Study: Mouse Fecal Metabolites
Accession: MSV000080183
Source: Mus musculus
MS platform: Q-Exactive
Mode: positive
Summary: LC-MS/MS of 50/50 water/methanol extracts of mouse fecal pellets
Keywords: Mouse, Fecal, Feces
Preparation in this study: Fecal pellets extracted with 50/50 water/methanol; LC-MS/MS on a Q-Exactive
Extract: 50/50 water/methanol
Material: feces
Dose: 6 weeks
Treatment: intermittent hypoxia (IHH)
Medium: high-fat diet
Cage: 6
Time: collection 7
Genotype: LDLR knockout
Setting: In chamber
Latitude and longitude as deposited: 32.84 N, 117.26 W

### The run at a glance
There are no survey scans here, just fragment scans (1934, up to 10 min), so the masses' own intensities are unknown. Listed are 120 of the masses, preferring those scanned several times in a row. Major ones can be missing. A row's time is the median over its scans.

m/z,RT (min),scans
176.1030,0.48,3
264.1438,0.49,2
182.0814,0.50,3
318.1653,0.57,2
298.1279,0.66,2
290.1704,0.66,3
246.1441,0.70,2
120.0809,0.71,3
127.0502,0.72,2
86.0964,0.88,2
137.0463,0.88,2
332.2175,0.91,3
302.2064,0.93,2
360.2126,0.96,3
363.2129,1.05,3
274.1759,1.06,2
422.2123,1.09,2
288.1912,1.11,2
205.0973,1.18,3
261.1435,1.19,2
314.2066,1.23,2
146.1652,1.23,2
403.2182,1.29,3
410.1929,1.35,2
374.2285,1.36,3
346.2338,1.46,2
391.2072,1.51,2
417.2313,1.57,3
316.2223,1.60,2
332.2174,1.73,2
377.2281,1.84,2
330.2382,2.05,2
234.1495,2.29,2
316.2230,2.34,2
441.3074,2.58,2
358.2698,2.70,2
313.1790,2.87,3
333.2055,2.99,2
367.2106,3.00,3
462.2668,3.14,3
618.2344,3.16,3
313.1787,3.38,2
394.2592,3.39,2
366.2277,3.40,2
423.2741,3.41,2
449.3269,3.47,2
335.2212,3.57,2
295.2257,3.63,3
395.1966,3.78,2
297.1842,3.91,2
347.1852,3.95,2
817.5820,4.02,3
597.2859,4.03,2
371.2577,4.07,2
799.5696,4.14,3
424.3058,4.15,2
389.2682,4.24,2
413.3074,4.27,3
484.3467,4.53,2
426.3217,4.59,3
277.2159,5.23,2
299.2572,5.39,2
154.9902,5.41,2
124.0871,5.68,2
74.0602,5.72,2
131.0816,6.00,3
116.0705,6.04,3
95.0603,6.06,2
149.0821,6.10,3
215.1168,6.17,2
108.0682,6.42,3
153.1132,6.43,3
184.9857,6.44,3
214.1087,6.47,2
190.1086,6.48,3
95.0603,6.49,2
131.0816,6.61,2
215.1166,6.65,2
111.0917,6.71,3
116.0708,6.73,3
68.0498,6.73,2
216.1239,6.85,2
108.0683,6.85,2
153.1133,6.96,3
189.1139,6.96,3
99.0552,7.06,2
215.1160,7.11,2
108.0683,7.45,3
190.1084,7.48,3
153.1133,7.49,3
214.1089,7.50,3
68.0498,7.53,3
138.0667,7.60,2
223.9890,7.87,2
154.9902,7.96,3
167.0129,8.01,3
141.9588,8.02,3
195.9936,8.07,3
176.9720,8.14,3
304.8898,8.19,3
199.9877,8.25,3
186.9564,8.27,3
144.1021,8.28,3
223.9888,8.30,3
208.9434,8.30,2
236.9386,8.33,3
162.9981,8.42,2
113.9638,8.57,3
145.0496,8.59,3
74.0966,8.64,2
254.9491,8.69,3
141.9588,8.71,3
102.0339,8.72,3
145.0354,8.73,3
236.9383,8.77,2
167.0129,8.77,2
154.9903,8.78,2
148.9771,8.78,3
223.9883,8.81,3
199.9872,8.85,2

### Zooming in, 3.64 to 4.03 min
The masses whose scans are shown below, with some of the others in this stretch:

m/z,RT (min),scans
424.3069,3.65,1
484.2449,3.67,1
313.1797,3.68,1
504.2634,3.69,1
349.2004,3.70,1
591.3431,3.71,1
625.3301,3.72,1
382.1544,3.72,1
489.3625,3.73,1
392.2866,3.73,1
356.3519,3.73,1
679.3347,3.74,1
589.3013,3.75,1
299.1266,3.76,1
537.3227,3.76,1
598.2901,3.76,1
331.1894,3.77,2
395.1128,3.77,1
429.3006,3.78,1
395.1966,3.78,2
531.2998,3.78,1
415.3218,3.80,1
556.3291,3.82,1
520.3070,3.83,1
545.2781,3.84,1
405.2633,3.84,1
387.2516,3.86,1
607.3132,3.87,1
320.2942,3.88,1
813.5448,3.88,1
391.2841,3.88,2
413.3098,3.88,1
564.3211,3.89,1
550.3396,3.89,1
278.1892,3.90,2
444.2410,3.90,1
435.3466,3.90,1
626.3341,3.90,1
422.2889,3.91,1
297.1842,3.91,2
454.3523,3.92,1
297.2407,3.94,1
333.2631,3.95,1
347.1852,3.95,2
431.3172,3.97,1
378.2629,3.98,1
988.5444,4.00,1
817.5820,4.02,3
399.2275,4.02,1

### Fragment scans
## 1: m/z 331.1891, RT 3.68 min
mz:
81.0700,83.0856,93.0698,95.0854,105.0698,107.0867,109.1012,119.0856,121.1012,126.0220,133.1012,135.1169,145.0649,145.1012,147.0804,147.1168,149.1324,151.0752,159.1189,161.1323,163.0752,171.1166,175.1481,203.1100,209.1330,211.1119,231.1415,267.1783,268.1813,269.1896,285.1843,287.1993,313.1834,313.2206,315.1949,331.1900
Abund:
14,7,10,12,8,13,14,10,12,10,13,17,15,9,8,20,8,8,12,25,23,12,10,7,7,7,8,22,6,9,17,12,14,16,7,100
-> The ion is C20H27O4+. Confidence 1.00.

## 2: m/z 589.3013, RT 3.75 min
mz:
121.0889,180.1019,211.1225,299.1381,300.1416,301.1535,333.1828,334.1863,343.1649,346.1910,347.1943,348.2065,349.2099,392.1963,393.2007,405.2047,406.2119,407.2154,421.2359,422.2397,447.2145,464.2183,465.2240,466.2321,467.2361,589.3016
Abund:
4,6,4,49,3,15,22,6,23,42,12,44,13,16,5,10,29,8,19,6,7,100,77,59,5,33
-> Ion C33H41N4O6+, likely [M+H]+ of C33H40N4O6; structure open. Confidence 0.97. Likely class: Tetrapyrroles and derivatives.

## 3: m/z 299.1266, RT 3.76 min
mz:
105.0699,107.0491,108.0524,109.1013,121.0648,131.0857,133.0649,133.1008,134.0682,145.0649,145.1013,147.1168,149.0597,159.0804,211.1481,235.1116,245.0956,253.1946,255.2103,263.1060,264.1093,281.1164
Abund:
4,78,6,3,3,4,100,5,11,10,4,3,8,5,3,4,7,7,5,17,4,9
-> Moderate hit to Enterolactone, C1(=O)OCC(Cc2cccc(O)c2)C1Cc1cccc(O)c1; C18H18O4 as [M+H]+. The formula is firmer than the structure.

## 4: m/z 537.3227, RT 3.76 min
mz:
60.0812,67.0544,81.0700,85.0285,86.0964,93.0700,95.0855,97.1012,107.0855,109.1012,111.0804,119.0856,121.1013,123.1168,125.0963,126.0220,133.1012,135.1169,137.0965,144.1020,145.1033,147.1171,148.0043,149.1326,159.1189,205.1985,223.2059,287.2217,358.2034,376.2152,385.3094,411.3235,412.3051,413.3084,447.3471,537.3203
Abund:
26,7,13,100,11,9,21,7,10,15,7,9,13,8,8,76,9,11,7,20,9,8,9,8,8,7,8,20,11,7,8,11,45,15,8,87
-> Ion C25H49N2O8S+, likely [M+H]+ of C25H48N2O8S; structure open. Confidence 0.95.
Structure candidates for C25H48N2O8S [M+H]+, most likely first: 0.21 C[N+](C)(C)CC(CC(=O)[O-])OC(=O)CCCCCCCCCCCCCCC(=O)NCCS(=O)(=O)O (in silico); 0.79 not listed

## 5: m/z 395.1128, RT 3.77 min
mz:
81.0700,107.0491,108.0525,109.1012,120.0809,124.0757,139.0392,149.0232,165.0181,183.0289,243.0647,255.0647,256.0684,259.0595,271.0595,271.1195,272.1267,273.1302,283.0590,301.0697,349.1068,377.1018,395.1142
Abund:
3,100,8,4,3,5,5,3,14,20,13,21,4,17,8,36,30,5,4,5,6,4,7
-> Ion C22H19O7+, likely [M+H]+ of C22H18O7; structure open. Confidence 0.98. Likely class: Diarylheptanoids.
Structure candidates for C22H18O7 [M+H]+, most likely first: 0.13 O=C1c2c(O)cc(O)c(Cc3cccc(O)c3)c2OC(c2ccc(O)cc2)C1O; 0.87 not listed

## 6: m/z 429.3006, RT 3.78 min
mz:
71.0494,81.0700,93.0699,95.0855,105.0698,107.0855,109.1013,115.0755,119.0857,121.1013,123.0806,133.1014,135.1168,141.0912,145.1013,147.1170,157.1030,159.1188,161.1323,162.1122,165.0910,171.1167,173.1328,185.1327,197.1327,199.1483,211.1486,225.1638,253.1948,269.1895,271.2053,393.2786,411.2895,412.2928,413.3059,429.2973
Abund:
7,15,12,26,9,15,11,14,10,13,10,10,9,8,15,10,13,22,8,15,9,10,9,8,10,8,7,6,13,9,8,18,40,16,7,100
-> The ion is C27H41O4+. Confidence 1.00. Likely class: Steroids and steroid derivatives.

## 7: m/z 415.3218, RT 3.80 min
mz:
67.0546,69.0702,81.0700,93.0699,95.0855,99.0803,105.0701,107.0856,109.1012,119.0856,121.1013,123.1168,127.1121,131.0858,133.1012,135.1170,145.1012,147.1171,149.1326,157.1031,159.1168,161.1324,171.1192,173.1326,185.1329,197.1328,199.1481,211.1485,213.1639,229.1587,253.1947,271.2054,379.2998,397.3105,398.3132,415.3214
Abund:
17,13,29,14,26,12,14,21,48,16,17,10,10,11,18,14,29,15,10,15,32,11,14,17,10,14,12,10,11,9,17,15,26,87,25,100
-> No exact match. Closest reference: cholestan-6-oxo-3,5-diol (LMST01010126), CC(C)CCCC(C)C1CCC2C3CC(=O)C4(O)CC(O)CCC4(C)C3CCC12C ([M+H-H2O]+ 401.3414), shifted by +13.9793 (+O -H2). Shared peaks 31, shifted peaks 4. That gives C27H43O3+. Most simply CH2 oxidized to a carbonyl, position undetermined. Treat the relationship as a lead only.

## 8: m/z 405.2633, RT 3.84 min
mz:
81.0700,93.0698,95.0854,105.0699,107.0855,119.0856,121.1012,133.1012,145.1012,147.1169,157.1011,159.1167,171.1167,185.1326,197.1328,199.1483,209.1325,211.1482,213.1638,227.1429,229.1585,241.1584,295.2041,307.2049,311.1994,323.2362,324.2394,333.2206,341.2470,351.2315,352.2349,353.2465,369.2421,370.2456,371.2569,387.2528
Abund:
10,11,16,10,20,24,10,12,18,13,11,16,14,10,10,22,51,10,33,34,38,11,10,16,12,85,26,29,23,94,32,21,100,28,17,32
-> The ion is C24H37O5+. Confidence 1.00. Likely class: Steroids and steroid derivatives.

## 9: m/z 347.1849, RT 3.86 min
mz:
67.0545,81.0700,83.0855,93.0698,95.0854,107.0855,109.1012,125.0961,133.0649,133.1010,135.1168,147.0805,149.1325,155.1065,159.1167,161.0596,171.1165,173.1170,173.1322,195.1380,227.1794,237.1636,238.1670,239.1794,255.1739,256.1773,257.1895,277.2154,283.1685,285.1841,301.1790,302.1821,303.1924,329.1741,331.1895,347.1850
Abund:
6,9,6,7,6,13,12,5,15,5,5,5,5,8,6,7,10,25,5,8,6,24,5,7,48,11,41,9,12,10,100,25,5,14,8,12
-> Ion C20H27O5+, likely [M+H]+ of C20H26O5; structure open. Confidence 0.94.

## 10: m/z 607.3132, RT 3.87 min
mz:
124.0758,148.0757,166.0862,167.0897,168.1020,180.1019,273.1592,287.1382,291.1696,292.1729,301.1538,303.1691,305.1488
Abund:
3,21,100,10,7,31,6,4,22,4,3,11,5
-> The ion is C33H43N4O7+. Confidence 0.97. Likely class: Tetrapyrroles and derivatives.

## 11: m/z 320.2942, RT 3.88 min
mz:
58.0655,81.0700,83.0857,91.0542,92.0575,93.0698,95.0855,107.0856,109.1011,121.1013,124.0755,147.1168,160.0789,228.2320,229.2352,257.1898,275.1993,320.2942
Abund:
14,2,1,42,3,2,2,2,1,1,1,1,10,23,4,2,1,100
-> Ion C21H38NO+, likely [M]+ of C21H38NO; structure open. Confidence 0.92. Likely class: Benzene and substituted derivatives.
Structure candidates for C21H38NO [M]+, most likely first: 0.49 benzyl-(12-hydroxydodecyl)-dimethylazanium, C[N+](C)(CCCCCCCCCCCCO)Cc1ccccc1; 0.08 benzyl-(11-hydroxydodecyl)-dimethylazanium, CC(O)CCCCCCCCCC[N+](C)(C)Cc1ccccc1; 0.05 benzyl-(2-hydroxydodecyl)-dimethylazanium, CCCCCCCCCCC(O)C[N+](C)(C)Cc1ccccc1; 0.38 not listed

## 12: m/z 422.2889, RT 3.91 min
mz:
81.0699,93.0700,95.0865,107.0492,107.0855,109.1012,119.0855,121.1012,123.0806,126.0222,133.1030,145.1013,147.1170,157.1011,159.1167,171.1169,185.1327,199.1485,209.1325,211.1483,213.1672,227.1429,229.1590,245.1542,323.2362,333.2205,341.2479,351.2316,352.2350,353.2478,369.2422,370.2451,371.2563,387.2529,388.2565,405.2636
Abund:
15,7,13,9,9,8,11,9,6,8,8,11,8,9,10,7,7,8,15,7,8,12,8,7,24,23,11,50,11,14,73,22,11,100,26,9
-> Neutral losses: H2O + NH3 to 387.2529. [M+NH4]+ of C24H36O5; a weak lead is 3a-7,12-diketo-cholanic-acid, CC(CCC(=O)O)C1CCC2C3C(=O)CC4CC(O)CCC4(C)C3CC(=O)C12C or something close to it. Confidence 0.66. Likely class: Steroids and steroid derivatives.
Structure candidates for C24H36O5 [M+NH4]+, most likely first: 0.34 3a-7,12-diketo-cholanic-acid, CC(CCC(=O)O)C1CCC2C3C(=O)CC4CC(O)CCC4(C)C3CC(=O)C12C; 0.05 3alpha-Hydroxy-1,7-dioxo-5beta-cholan-24-oic Acid, CC(CCC(=O)O)C1CCC2C3C(=O)CC4CC(O)CC(=O)C4(C)C3CCC12C; 0.03 CC(CCC(=O)O)C1CCC2C3CC(=O)C4CC(=O)CCC4(C)C3CC(O)C12C; 0.58 not listed

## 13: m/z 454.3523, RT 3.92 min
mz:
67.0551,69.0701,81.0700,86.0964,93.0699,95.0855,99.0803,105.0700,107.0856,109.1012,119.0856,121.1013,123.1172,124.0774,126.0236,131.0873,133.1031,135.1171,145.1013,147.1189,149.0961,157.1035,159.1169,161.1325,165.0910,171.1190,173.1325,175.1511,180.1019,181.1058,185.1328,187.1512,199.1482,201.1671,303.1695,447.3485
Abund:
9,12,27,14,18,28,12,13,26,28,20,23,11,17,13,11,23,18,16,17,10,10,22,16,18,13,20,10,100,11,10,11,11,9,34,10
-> The ion is C26H48NO5+. Confidence 1.00.

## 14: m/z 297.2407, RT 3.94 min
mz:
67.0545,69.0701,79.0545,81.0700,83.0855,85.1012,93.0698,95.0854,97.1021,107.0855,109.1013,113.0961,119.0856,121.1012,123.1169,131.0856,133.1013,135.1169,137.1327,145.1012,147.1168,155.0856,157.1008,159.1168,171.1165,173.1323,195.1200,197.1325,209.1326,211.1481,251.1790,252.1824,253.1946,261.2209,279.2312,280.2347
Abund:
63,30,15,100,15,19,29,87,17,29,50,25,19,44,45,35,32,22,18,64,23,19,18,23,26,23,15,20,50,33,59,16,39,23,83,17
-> The ion is C18H33O3+. Confidence 0.92.

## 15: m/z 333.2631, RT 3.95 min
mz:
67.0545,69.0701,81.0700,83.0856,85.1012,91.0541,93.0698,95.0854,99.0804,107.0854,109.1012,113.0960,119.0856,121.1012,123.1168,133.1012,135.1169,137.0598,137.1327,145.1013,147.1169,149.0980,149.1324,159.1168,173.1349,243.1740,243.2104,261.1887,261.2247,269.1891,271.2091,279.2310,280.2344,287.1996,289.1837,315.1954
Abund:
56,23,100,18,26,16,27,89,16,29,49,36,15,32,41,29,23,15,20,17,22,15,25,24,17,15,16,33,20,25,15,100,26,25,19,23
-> Ion C18H37O5+, likely [M+H]+ of C18H36O5; structure open. Confidence 0.95. Likely class: Fatty Acyls.
Structure candidates for C18H36O5 [M+H]+, most likely first: 0.05 CCCCCC(O)C(O)CC(O)CCCCCCCCC(=O)O (in silico); 0.04 9,10,13-trihydroxystearic acid, CCCCCC(O)CCC(O)C(O)CCCCCCCC(=O)O; 0.03 9,12,13-trihydroxyoctadecanoic acid, CCCCCC(O)C(O)CCC(O)CCCCCCCC(=O)O (in silico); 0.88 not listed

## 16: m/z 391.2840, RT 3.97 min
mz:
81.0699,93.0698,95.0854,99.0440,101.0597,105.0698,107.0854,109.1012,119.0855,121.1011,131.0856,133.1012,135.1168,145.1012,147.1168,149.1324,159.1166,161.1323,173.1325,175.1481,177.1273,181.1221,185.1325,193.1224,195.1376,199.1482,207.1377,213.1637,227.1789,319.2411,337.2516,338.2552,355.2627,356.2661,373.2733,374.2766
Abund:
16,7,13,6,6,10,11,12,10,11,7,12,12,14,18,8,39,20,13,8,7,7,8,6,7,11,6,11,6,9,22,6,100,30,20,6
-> Ion C24H39O4+, likely [M+H]+ of C24H38O4; structure open. Confidence 0.81.
Structure candidates for C24H38O4 [M+H]+, most likely first: 0.06 3beta,6beta-Dihydroxychol-4-en-24-oic Acid, CC(CCC(=O)O)C1CCC2C3CC(O)C4=CC(O)CCC4(C)C3CCC12C; 0.06 3beta,7beta-Dihydroxychol-5-en-24-oic Acid, CC(CCC(=O)O)C1CCC2C3C(O)C=C4CC(O)CCC4(C)C3CCC12C; 0.88 not listed

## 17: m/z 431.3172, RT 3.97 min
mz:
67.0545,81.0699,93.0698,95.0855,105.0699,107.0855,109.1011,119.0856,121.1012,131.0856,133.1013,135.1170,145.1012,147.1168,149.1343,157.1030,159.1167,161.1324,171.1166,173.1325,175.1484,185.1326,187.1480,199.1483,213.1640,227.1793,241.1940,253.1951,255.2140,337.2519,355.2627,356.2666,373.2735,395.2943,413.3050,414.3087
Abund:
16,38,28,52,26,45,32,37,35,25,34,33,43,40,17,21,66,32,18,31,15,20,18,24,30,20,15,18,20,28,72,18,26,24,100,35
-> The ion is C27H43O4+. Confidence 1.00. Likely class: Steroids and steroid derivatives.

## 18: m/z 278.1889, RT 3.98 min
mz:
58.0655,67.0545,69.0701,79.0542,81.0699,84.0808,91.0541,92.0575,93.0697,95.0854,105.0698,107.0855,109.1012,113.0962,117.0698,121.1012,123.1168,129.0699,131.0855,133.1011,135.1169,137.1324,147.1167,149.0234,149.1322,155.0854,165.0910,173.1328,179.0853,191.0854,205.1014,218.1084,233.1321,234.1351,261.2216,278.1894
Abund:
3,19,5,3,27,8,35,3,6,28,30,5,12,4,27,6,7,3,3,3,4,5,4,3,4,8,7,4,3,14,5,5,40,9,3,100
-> The ion is C20H24N+. Confidence 1.00.

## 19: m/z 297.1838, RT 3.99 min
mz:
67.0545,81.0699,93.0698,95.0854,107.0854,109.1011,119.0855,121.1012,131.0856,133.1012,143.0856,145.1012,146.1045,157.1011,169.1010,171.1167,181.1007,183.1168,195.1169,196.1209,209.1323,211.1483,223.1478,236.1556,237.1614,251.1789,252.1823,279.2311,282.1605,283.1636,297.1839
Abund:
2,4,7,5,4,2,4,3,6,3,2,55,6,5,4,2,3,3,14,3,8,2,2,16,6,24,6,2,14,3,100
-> The ion is C20H25O2+. Confidence 1.00. Likely class: Prenol lipids.

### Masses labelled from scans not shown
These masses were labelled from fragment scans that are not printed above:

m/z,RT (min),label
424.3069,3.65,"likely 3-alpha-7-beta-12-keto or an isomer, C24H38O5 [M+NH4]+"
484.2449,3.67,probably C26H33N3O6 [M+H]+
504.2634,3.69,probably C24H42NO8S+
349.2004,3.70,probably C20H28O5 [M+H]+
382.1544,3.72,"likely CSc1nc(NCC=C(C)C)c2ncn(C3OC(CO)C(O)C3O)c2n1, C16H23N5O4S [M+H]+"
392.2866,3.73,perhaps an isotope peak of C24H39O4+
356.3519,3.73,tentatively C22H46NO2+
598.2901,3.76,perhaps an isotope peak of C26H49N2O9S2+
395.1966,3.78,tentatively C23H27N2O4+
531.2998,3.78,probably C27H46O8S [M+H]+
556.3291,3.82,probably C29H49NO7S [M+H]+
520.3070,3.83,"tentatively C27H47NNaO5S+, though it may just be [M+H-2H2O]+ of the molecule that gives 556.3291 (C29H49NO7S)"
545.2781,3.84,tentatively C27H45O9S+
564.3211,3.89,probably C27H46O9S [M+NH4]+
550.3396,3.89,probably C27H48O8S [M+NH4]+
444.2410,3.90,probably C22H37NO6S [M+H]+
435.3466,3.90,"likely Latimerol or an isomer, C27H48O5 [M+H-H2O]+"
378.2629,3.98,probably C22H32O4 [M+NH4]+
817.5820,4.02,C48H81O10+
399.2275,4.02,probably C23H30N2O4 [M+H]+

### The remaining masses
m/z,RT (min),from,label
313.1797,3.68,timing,probably [M+H-2H2O]+ of the molecule that gives 349.2004 (C20H28O5)
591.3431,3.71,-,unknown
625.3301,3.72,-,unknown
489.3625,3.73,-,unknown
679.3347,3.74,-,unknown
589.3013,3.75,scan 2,probably C33H40N4O6 [M+H]+
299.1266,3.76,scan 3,"tentatively Enterolactone or an isomer, C18H18O4 [M+H]+"
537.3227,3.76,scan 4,probably C25H48N2O8S [M+H]+
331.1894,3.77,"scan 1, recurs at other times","C20H27O4+ (perhaps background, or a peak's tail)"
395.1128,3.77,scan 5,probably C22H18O7 [M+H]+
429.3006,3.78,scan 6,C27H41O4+
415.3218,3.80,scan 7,C27H43O3+
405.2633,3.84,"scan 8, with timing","probably [M+H]+ of the molecule that gives 422.2889 (tentatively 3a-7,12-diketo-cholanic-acid or an isomer)"
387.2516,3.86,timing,"probably [M+H-H2O]+ of the molecule that gives 422.2889 (tentatively 3a-7,12-diketo-cholanic-acid or an isomer)"
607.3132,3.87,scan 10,C33H43N4O7+
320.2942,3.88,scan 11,probably C21H38NO [M]+
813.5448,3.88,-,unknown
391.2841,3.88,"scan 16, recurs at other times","probably C24H38O4 [M+H]+ (perhaps background, or a peak's tail)"
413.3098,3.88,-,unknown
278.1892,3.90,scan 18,C20H24N+
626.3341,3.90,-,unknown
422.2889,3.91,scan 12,"tentatively 3a-7,12-diketo-cholanic-acid or an isomer, C24H36O5 [M+NH4]+"
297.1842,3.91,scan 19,C20H25O2+
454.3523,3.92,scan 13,C26H48NO5+
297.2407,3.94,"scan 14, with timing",probably [M+H-2H2O]+ of the molecule that gives 333.2631 (C18H36O5)
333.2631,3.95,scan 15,probably C18H36O5 [M+H]+
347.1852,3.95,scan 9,probably C20H26O5 [M+H]+
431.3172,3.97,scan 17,C27H43O4+
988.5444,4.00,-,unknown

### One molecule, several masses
- At 3.70 min, 2 masses probably come from one molecule, C20H28O5: 349.2004 [M+H]+ and 313.1797 [M+H-2H2O]+.
- At 3.91 min, 3 masses probably come from one molecule, tentatively 3a-7,12-diketo-cholanic-acid or an isomer (C24H36O5): 422.2889 [M+NH4]+, 405.2633 [M+H]+ and 387.2516 [M+H-H2O]+.
- At 3.95 min, 2 masses probably come from one molecule, C18H36O5: 333.2631 [M+H]+ and 297.2407 [M+H-2H2O]+.